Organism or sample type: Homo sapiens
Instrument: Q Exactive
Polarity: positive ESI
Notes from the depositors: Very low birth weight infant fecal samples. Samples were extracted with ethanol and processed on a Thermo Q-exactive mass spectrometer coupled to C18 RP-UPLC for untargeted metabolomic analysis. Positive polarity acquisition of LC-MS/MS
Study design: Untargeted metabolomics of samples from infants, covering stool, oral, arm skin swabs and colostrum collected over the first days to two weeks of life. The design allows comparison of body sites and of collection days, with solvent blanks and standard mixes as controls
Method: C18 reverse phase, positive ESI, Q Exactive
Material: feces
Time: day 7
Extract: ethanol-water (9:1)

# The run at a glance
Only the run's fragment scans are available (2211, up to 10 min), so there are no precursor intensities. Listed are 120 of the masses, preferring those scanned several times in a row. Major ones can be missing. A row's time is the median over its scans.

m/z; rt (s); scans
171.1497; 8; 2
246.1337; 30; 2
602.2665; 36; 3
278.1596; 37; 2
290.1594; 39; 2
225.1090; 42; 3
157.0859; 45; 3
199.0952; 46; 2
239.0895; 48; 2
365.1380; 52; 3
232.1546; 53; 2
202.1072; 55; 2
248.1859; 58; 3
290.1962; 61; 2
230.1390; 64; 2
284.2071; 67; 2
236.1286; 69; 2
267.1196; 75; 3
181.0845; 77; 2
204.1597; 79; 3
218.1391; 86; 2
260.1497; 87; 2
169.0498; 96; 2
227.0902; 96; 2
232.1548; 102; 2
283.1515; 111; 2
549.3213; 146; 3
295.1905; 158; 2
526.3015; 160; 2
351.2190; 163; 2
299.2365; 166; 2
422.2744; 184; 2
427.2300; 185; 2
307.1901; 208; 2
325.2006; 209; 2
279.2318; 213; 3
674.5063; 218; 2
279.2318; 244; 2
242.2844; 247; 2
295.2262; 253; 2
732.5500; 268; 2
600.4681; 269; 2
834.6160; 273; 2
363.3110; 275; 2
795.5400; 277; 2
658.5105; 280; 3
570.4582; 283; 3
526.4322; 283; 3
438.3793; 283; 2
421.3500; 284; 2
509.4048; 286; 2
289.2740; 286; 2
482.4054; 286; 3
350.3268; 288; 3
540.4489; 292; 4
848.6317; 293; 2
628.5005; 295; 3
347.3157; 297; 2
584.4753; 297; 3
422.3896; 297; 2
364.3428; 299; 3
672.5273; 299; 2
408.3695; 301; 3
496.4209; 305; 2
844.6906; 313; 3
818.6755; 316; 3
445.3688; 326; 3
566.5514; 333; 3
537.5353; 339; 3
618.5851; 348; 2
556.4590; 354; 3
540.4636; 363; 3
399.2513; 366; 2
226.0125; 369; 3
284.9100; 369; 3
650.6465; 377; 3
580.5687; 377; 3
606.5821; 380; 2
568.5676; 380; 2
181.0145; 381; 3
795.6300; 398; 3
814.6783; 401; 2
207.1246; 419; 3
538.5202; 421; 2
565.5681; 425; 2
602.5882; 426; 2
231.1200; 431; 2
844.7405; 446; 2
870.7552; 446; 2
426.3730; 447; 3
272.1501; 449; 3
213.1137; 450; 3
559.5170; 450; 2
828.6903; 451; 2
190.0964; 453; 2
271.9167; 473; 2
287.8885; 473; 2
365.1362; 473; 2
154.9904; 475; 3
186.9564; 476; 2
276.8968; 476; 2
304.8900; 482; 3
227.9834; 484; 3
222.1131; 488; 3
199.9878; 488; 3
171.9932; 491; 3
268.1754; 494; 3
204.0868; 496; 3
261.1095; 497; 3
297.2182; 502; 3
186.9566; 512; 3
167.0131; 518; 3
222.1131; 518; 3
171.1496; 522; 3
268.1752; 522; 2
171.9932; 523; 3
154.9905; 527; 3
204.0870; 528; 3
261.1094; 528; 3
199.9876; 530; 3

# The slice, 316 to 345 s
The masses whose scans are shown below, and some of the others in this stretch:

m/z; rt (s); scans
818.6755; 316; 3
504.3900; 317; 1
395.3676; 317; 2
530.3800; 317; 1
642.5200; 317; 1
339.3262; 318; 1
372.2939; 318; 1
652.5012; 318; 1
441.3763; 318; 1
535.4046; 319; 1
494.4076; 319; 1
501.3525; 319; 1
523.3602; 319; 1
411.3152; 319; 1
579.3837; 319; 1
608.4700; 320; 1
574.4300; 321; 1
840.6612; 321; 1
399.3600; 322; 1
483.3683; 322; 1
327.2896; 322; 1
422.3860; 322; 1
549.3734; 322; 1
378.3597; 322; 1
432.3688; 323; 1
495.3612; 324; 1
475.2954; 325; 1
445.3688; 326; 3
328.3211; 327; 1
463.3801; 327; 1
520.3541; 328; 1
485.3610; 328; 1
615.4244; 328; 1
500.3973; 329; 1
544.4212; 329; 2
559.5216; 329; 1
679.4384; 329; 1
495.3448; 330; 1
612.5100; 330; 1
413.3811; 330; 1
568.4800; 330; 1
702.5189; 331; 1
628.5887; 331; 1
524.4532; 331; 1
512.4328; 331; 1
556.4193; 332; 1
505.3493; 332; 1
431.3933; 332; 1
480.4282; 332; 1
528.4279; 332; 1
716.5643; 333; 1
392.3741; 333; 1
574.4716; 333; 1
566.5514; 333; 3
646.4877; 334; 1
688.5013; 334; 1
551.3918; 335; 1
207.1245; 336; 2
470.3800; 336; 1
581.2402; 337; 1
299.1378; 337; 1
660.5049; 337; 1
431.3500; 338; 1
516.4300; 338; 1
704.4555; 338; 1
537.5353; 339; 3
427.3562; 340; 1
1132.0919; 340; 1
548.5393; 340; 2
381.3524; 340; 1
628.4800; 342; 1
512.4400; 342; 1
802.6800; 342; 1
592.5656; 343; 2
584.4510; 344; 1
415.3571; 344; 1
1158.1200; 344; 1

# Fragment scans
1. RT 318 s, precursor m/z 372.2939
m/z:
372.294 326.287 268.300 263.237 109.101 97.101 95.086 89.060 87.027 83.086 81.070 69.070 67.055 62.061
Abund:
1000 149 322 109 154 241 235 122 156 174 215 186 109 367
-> Ion C21H42NO2S+, likely [M+H]+ of C21H41NO2S; structure open. Class: Carboxylic acids and derivatives.
Peak assignments:
62.061: C2H8NO+
67.055: C5H7+
69.070: C5H9+
81.070: C6H9+
83.086: C6H11+
87.027: C4H7S+
95.086: C7H11+
97.101: C7H13+
109.101: C8H13+
263.237: C18H31O+
268.300: C18H38N+
326.287: C20H40NS+
372.294: C21H42NO2S+ (precursor)
Possible structures for C21H41NO2S [M+H]+ (probability):
0.20 CCCCCCCCCCCCCCCCCC1NC(C(=O)O)CS1 (in silico)
0.80 something else

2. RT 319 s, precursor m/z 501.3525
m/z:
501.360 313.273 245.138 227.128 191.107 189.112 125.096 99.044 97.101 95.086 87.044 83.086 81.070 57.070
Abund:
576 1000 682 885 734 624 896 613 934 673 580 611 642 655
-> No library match. Formula candidates: C26H49N2O7+ 0.14. Low-mass fragments fit 99.044 C5H7O2+, 97.101 C7H13+, 95.086 C7H11+, 87.044 C4H7O2+, 83.086 C6H11+, 81.070 C6H9+, 57.070 C4H9+.

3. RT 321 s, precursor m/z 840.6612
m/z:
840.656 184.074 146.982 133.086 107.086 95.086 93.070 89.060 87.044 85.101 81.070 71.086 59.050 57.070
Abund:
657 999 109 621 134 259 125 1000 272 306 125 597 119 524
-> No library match. No formula scored well. Low-mass fragments fit 133.086 C6H13O3+, 107.086 C8H11+, 95.086 C7H11+, 93.070 C7H9+, 89.060 C4H9O2+, 87.044 C4H7O2+, 85.101 C6H13+, 81.070 C6H9+, 71.086 C5H11+, 59.050 C3H7O+, 57.070 C4H9+.

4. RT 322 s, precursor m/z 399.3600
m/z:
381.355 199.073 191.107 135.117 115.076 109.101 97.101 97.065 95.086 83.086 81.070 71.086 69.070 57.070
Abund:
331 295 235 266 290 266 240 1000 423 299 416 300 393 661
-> Ion C28H47O+, likely [M+H]+ of C28H46O; structure open.
Peak assignments:
57.070: C4H9+
69.070: C5H9+
71.086: C5H11+
81.070: C6H9+
83.086: C6H11+
95.086: C7H11+
97.065: C6H9O+
97.101: C7H13+
109.101: C8H13+
135.117: C10H15+
Possible structures for C28H46O [M+H]+ (probability):
0.11 ergosta-5,7-dien-3betabeta-ol, CC(C)C(C)CCC(C)C1CCC2C3=CC=C4CC(O)CCC4(C)C3CCC21C
0.05 22-Dihydroergocalciferol, C=C1CCC(O)CC1=CC=C1CCCC2(C)C1CCC2C(C)CCC(C)C(C)C
0.84 something else

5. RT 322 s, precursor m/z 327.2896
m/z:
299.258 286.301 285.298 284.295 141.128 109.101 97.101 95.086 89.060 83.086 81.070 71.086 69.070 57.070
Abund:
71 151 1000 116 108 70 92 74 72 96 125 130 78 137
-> Ion formula C20H39O3+; adduct and structure open. This scan alone may not settle the call. Much of the strong signal is not assigned to this ion.

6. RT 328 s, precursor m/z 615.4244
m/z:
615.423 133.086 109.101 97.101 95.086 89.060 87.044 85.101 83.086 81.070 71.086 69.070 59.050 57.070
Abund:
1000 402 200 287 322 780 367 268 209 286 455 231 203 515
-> Ion C35H60NaO7+, likely [M+Na]+ of C35H60O7; structure open. This scan alone may not settle the call.
Peak assignments:
57.070: C4H9+
59.050: C3H7O+
69.070: C5H9+
71.086: C5H11+
81.070: C6H9+
83.086: C6H11+
85.101: C6H13+
87.044: C4H7O2+
95.086: C7H11+
97.101: C7H13+
109.101: C8H13+
615.423: C35H60NaO7+ (precursor)

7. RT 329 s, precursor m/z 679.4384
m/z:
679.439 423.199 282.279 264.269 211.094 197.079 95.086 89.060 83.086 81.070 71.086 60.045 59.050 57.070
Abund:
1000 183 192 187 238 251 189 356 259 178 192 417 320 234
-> Tentative composition C36H64NaO10+. This scan alone may not settle the call.
Peak assignments:
57.070: C4H9+
59.050: C3H7O+
71.086: C5H11+
81.070: C6H9+
83.086: C6H11+
95.086: C7H11+
197.079: C8H14NaO4+
211.094: C9H16NaO4+
423.199: C20H32NaO8+
679.439: C36H64NaO10+ (precursor)

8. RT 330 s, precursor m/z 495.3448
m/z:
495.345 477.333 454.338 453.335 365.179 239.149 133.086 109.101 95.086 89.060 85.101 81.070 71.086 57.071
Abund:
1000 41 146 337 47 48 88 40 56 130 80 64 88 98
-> Ion C30H48NaO4+, likely [M+Na]+ of C30H48O4; structure open.
Peak assignments:
57.071: C4H9+
71.086: C5H11+
81.070: C6H9+
85.101: C6H13+
95.086: C7H11+
109.101: C8H13+
453.335: C28H46NaO3+
477.333: C30H46NaO3+
495.345: C30H48NaO4+ (precursor)
Possible structures for C30H48O4 [M+Na]+ (probability):
0.08 CC(=O)Oc1cccc(CC=C(C)CCCC(C)CCCC(C)CCCC(C)C)c1OC(C)=O
0.06 CC(=O)Oc1ccc(CC=C(C)CCCC(C)CCCC(C)CCCC(C)C)cc1OC(C)=O
0.05 CC(=O)Oc1ccc(OC(C)=O)c(CC=C(C)CCCC(C)CCCC(C)CCCC(C)C)c1
0.81 something else

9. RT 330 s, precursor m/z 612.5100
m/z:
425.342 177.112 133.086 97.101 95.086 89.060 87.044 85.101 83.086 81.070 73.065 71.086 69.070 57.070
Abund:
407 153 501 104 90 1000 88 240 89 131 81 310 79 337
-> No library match. No formula scored well. Low-mass fragments fit 133.086 C6H13O3+, 97.101 C7H13+, 95.086 C7H11+, 89.060 C4H9O2+, 87.044 C4H7O2+, 85.101 C6H13+, 83.086 C6H11+, 81.070 C6H9+, 73.065 C4H9O+, 71.086 C5H11+, 69.070 C5H9+, 57.070 C4H9+.

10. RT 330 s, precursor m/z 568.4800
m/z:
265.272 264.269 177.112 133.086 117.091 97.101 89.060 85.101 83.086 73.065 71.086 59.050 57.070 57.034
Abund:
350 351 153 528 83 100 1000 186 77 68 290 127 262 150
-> Ion formula C30H66NO8+; adduct and structure open.
Peak assignments:
57.034: C3H5O+
57.070: C4H9+
59.050: C3H7O+
71.086: C5H11+
73.065: C4H9O+
83.086: C6H11+
85.101: C6H13+
97.101: C7H13+
117.091: C6H13O2+
264.269: C18H34N+

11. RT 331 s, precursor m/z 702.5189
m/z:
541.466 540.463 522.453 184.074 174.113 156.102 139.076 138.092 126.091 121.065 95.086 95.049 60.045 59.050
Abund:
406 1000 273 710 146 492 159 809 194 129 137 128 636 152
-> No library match. No formula scored well. Low-mass fragments fit 174.113 C8H16NO3+, 156.102 C8H14NO2+, 138.092 C8H12NO+, 121.065 C8H9O+, 95.086 C7H11+, 95.049 C6H7O+, 60.045 C2H6NO+, 59.050 C3H7O+.

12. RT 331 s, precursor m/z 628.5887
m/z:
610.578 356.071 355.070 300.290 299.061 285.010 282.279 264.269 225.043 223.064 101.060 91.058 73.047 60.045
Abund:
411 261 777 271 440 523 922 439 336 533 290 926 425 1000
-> Ion C38H78NO5+, likely [M+H]+ of C38H77NO5; structure open.

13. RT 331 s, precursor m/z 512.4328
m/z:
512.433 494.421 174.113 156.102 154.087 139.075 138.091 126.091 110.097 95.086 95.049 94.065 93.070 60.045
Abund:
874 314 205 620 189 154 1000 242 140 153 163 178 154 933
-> Tentative composition C30H58NO5+. This scan alone may not settle the call.
Peak assignments:
93.070: C7H9+
95.049: C6H7O+
95.086: C7H11+
139.075: C8H11O2+
154.087: C8H12NO2+
156.102: C8H14NO2+
174.113: C8H16NO3+
494.421: C30H56NO4+
512.433: C30H58NO5+ (precursor)

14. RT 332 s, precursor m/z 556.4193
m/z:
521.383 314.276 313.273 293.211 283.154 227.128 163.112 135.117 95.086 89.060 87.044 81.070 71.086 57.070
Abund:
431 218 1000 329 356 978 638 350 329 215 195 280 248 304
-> Ion C31H58NO7+, likely [M+NH4]+ of C31H54O7; structure open. Class: Glycerolipids.
Peak assignments:
57.070: C4H9+
71.086: C5H11+
81.070: C6H9+
87.044: C4H7O2+
95.086: C7H11+
135.117: C10H15+
163.112: C11H15O+
227.128: C12H19O4+
283.154: C15H23O5+
293.211: C18H29O3+
313.273: C19H37O3+
521.383: C31H53O6+

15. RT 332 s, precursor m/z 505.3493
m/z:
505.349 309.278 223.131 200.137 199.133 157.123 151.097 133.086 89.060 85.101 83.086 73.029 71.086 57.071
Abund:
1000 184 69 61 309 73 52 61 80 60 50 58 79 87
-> Tentative composition C28H50NaO6+. This ion alone may not settle the call.
Peak assignments:
57.071: C4H9+
71.086: C5H11+
73.029: C3H5O2+
83.086: C6H11+
85.101: C6H13+
151.097: C6H15O4+
157.123: C9H17O2+
199.133: C11H19O3+
223.131: C11H20NaO3+
505.349: C28H50NaO6+ (precursor)

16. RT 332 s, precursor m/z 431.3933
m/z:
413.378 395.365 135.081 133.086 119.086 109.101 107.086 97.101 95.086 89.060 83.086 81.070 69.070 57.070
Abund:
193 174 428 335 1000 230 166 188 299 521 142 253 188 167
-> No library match. No formula scored well. Low-mass fragments fit 135.081 C9H11O+, 133.086 C6H13O3+, 119.086 C9H11+, 109.101 C8H13+, 107.086 C8H11+, 97.101 C7H13+, 95.086 C7H11+, 89.060 C4H9O2+, 83.086 C6H11+, 81.070 C6H9+, 69.070 C5H9+, 57.070 C4H9+.

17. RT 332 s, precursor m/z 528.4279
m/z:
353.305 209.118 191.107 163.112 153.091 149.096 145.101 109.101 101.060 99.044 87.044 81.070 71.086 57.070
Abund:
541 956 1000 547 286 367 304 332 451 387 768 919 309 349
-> Tentative composition C30H58NO6+.
Peak assignments:
57.070: C4H9+
71.086: C5H11+
81.070: C6H9+
87.044: C4H7O2+
99.044: C5H7O2+
101.060: C5H9O2+
109.101: C8H13+
145.101: C11H13+
149.096: C10H13O+
153.091: C9H13O2+
163.112: C11H15O+
191.107: C12H15O2+
209.118: C12H17O3+
353.305: C22H41O3+

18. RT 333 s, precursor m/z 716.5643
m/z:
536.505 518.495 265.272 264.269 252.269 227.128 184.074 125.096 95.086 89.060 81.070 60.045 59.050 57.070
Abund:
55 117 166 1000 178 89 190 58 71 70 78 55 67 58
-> Probably HexCer 34:1;O3, C40H77NO9, as [M+H]+.
Peak assignments:
57.070: C4H9+
59.050: C3H7O+
60.045: C2H6NO+
81.070: C6H9+
95.086: C7H11+
125.096: C8H13O+
227.128: C12H19O4+
252.269: C17H34N+
264.269: C18H34N+
518.495: C34H64NO2+
536.505: C34H66NO3+

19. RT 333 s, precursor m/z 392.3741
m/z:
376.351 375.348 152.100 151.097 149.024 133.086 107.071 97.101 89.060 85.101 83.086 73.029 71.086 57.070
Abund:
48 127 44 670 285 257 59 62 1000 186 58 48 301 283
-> Tentatively 2-[2-(2-hexadecoxyethoxy)ethoxy]ethanol, CCCCCCCCCCCCCCCCOCCOCCOCCO or a related isomer (C22H46O4, [M+NH4]+).
Peak assignments:
57.070: C4H9+
71.086: C5H11+
73.029: C3H5O2+
83.086: C6H11+
85.101: C6H13+
97.101: C7H13+
107.071: C4H11O3+
151.097: C6H15O4+
375.348: C22H47O4+

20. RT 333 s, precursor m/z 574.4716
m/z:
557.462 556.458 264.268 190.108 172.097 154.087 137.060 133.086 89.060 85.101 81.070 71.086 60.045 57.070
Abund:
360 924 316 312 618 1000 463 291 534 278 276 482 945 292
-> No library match. No formula scored well. Low-mass fragments fit 154.087 C8H12NO2+, 133.086 C6H13O3+, 89.060 C4H9O2+, 85.101 C6H13+, 81.070 C6H9+, 71.086 C5H11+, 60.045 C2H6NO+, 57.070 C4H9+.

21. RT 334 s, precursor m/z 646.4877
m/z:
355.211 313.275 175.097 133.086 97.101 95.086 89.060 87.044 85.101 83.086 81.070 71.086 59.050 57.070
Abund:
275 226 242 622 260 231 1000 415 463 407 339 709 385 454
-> Tentative composition C35H68NO9+.
Peak assignments:
57.070: C4H9+
59.050: C3H7O+
71.086: C5H11+
81.070: C6H9+
83.086: C6H11+
85.101: C6H13+
87.044: C4H7O2+
95.086: C7H11+
97.101: C7H13+
175.097: C8H15O4+
313.275: C19H37O3+
355.211: C19H31O6+

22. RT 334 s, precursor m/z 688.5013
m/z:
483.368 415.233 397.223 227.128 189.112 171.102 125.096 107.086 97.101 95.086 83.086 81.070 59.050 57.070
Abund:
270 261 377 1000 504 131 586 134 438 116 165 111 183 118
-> Tentative composition C37H70NO10+.
Peak assignments:
57.070: C4H9+
59.050: C3H7O+
81.070: C6H9+
83.086: C6H11+
95.086: C7H11+
97.101: C7H13+
107.086: C8H11+
125.096: C8H13O+
171.102: C9H15O3+
189.112: C9H17O4+
227.128: C12H19O4+
415.233: C21H35O8+
483.368: C28H51O6+

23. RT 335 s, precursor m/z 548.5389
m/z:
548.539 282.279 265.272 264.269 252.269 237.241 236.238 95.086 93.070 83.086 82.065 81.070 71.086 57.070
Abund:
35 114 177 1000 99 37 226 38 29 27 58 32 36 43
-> Cer 18:1;O2/18:0, C36H71NO3, [M+H-H2O]+; ceramide by its class-specific fragments. Double-bond positions are not determined.
Peak assignments:
57.070: C4H9+
82.065: C5H8N+
236.238: C16H30N+
252.269: C17H34N+
264.269: C18H34N+
282.279: C18H36NO+
548.539: C36H70NO2+ (precursor)

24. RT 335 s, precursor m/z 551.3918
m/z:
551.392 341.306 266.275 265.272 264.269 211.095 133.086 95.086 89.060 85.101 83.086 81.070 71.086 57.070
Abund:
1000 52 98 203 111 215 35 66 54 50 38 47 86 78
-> Tentative composition C30H56NaO7+.
Peak assignments:
57.070: C4H9+
71.086: C5H11+
81.070: C6H9+
83.086: C6H11+
85.101: C6H13+
95.086: C7H11+
211.095: C9H16NaO4+
341.306: C21H41O3+
551.392: C30H56NaO7+ (precursor)

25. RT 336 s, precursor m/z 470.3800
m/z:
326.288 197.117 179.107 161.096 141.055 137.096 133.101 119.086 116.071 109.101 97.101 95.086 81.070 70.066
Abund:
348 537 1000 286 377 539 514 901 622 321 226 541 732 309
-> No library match. No formula scored well. Low-mass fragments fit 141.055 C7H9O3+, 137.096 C9H13O+, 133.101 C10H13+, 119.086 C9H11+, 116.071 C5H10NO2+, 109.101 C8H13+, 97.101 C7H13+, 95.086 C7H11+, 81.070 C6H9+, 70.066 C4H8N+.

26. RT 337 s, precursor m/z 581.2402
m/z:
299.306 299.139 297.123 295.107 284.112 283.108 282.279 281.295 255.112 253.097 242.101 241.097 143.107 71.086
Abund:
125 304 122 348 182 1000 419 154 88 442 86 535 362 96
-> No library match. No formula scored well. Low-mass fragments fit 143.107 C8H15O2+, 71.086 C5H11+.

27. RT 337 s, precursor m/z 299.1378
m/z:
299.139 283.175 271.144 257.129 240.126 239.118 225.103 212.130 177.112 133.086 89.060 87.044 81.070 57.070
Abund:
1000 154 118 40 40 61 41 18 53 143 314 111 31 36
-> Tentative composition C17H19N2O3+.
Peak assignments:
57.070: C4H9+
81.070: C6H9+
87.044: C4H7O2+
225.103: C14H13N2O+
239.118: C15H15N2O+
240.126: C15H16N2O+•
257.129: C15H17N2O2+
271.144: C16H19N2O2+
299.139: C17H19N2O3+ (precursor)

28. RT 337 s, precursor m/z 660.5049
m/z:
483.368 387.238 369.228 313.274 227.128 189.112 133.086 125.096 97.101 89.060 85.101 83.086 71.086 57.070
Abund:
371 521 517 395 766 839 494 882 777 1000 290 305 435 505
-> Tentative composition C36H70NO9+.
Peak assignments:
57.070: C4H9+
71.086: C5H11+
83.086: C6H11+
85.101: C6H13+
97.101: C7H13+
125.096: C8H13O+
189.112: C9H17O4+
227.128: C12H19O4+
313.274: C19H37O3+
387.238: C20H35O7+
483.368: C28H51O6+

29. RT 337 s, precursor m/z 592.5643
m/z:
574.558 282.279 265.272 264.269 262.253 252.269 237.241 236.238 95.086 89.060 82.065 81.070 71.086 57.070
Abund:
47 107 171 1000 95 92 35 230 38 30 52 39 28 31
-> [M+H]+ of Cer 18:1;O2/20:1, C38H73NO3 (rule-based lipid annotation).
Peak assignments:
82.065: C5H8N+
236.238: C16H30N+
252.269: C17H34N+
262.253: C18H32N+
264.269: C18H34N+
282.279: C18H36NO+
574.558: C38H72NO2+

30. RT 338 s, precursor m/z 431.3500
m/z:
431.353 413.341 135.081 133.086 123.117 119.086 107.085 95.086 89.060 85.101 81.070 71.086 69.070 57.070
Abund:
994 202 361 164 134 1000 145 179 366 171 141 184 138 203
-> Ion C28H47O3+, likely [M+H]+ of C28H46O3; structure open.
Peak assignments:
57.070: C4H9+
69.070: C5H9+
71.086: C5H11+
81.070: C6H9+
85.101: C6H13+
95.086: C7H11+
107.085: C8H11+
119.086: C9H11+
123.117: C9H15+
135.081: C9H11O+
413.341: C28H45O2+
431.353: C28H47O3+ (precursor)

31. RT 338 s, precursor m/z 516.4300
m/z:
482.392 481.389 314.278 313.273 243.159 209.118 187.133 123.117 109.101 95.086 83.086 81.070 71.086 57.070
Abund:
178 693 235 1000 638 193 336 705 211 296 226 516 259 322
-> Tentative composition C29H58NO6+.
Peak assignments:
57.070: C4H9+
71.086: C5H11+
81.070: C6H9+
83.086: C6H11+
95.086: C7H11+
109.101: C8H13+
123.117: C9H15+
187.133: C10H19O3+
209.118: C12H17O3+
243.159: C13H23O4+
313.273: C19H37O3+
481.389: C29H53O5+

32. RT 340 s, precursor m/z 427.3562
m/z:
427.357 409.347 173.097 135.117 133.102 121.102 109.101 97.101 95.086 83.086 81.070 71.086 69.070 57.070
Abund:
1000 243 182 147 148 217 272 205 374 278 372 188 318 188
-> Ion formula C29H47O2+; adduct and structure open. Class: Steroids and steroid derivatives.
Peak assignments:
57.070: C4H9+
69.070: C5H9+
71.086: C5H11+
81.070: C6H9+
83.086: C6H11+
95.086: C7H11+
97.101: C7H13+
109.101: C8H13+
121.102: C9H13+
133.102: C10H13+
135.117: C10H15+
173.097: C12H13O+
409.347: C29H45O+
427.357: C29H47O2+ (precursor)

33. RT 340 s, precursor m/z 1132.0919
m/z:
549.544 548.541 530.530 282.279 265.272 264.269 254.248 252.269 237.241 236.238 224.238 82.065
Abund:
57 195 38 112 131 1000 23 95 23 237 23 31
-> Comes out with scan 23, and together they fit one molecule, C36H71NO3, as [M+H-H2O]+ there and [2M+H]+ here. That would make the ion C72H143N2O6+.
Peak assignments:
236.238: C16H30N+
252.269: C17H34N+
264.269: C18H34N+
282.279: C18H36NO+

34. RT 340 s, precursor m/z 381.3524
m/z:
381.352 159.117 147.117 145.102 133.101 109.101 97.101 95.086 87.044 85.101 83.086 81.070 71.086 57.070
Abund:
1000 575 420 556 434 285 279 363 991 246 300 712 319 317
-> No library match. No formula scored well. Low-mass fragments fit 159.117 C12H15+, 147.117 C11H15+, 145.102 C11H13+, 133.101 C10H13+, 109.101 C8H13+, 97.101 C7H13+, 95.086 C7H11+, 87.044 C4H7O2+, 85.101 C6H13+, 83.086 C6H11+, 81.070 C6H9+, 71.086 C5H11+, 57.070 C4H9+.

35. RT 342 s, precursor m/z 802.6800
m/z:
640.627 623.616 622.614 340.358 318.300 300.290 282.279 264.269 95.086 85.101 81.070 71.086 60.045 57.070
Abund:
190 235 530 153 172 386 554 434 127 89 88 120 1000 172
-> Ion C46H92NO9+, likely [M+H]+ of C46H91NO9; structure open. Class: Fatty Acyls.
Peak assignments:
57.070: C4H9+
60.045: C2H6NO+
71.086: C5H11+
81.070: C6H9+
85.101: C6H13+
95.086: C7H11+
264.269: C18H34N+
282.279: C18H36NO+
300.290: C18H38NO2+
318.300: C18H40NO3+
340.358: C22H46NO+
622.614: C40H80NO3+
640.627: C40H82NO4+

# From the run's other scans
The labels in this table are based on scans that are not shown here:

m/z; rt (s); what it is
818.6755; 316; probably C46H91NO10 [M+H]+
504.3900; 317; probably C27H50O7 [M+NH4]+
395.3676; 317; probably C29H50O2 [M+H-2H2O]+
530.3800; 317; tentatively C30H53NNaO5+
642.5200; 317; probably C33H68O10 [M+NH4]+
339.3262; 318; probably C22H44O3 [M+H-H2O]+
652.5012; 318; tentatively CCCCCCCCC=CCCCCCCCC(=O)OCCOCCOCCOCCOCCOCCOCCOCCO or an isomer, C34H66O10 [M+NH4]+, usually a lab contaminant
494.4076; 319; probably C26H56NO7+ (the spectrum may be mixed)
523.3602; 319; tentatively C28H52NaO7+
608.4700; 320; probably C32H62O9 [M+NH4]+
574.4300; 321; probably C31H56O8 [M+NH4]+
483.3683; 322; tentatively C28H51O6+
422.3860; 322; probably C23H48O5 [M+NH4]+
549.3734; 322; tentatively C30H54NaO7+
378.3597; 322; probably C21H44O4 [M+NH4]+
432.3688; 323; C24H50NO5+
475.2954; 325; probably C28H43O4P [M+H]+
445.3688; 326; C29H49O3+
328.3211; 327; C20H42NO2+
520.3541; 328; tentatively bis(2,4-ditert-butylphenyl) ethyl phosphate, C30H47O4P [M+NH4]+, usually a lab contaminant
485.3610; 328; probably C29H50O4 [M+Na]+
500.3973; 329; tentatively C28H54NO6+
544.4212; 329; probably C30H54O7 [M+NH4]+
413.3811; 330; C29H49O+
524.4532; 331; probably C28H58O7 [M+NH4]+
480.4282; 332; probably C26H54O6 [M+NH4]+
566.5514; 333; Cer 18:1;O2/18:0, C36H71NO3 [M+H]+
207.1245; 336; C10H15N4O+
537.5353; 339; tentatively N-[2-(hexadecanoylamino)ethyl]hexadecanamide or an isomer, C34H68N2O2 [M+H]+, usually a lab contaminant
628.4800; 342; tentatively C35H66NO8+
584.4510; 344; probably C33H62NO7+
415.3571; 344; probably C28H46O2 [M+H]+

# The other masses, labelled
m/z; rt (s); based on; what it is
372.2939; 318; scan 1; probably C21H41NO2S [M+H]+
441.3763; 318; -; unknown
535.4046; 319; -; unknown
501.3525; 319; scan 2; unknown
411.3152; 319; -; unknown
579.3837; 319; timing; probably [M+Na]+ of the molecule that gives 574.4300 (C31H56O8)
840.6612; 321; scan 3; unknown
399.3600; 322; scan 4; probably C28H46O [M+H]+
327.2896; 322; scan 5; probably C20H39O3+ (the spectrum may be mixed)
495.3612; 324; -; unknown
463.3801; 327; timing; probably [M+H]+ of the molecule that gives 485.3610 (C29H50O4)
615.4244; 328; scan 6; probably C35H60O7 [M+Na]+
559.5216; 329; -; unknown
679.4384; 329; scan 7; tentatively C36H64NaO10+
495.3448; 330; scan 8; probably C30H48O4 [M+Na]+
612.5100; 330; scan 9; unknown
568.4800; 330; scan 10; C30H66NO8+
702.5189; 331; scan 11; unknown
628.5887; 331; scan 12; probably C38H77NO5 [M+H]+
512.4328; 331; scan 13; tentatively C30H58NO5+
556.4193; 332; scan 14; probably C31H54O7 [M+NH4]+
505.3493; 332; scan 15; tentatively C28H50NaO6+
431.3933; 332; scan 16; unknown
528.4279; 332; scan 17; tentatively C30H58NO6+
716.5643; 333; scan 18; likely HexCer 34:1;O3, C40H77NO9 [M+H]+
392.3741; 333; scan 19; tentatively 2-[2-(2-hexadecoxyethoxy)ethoxy]ethanol or an isomer, C22H46O4 [M+NH4]+, usually a lab contaminant
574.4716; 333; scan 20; unknown
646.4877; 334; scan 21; tentatively C35H68NO9+
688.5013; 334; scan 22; tentatively C37H70NO10+
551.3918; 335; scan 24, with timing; tentatively C30H56NaO7+, though it may just be [M+2Na-H]+ of the molecule that gives 524.4532 (C28H58O7)
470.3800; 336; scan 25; unknown
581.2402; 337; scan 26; unknown
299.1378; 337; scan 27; tentatively C17H19N2O3+
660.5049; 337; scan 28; tentatively C36H70NO9+
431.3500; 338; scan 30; probably C28H46O3 [M+H]+
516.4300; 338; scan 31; tentatively C29H58NO6+
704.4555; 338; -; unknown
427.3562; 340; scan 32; C29H47O2+
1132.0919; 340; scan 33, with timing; probably [2M+H]+ of the molecule that gives 548.5393 (Cer 18:1;O2/18:0)
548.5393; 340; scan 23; Cer 18:1;O2/18:0, C36H71NO3 [M+H-H2O]+
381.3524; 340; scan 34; unknown
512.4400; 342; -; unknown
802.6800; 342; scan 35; probably C46H91NO9 [M+H]+
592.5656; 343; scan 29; Cer 18:1;O2/20:1, C38H73NO3 [M+H]+
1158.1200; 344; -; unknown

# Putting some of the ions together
- At 321 s, 2 masses probably come from one molecule, C31H56O8: 574.4300 [M+NH4]+ and 579.3837 [M+Na]+.
- At 328 s, 2 masses probably come from one molecule, C29H50O4: 485.3610 [M+Na]+ and 463.3801 [M+H]+.
- At 340 s, 2 masses probably come from one molecule, Cer 18:1;O2/18:0 (C36H71NO3): 548.5393 [M+H-H2O]+ and 1132.0919 [2M+H]+.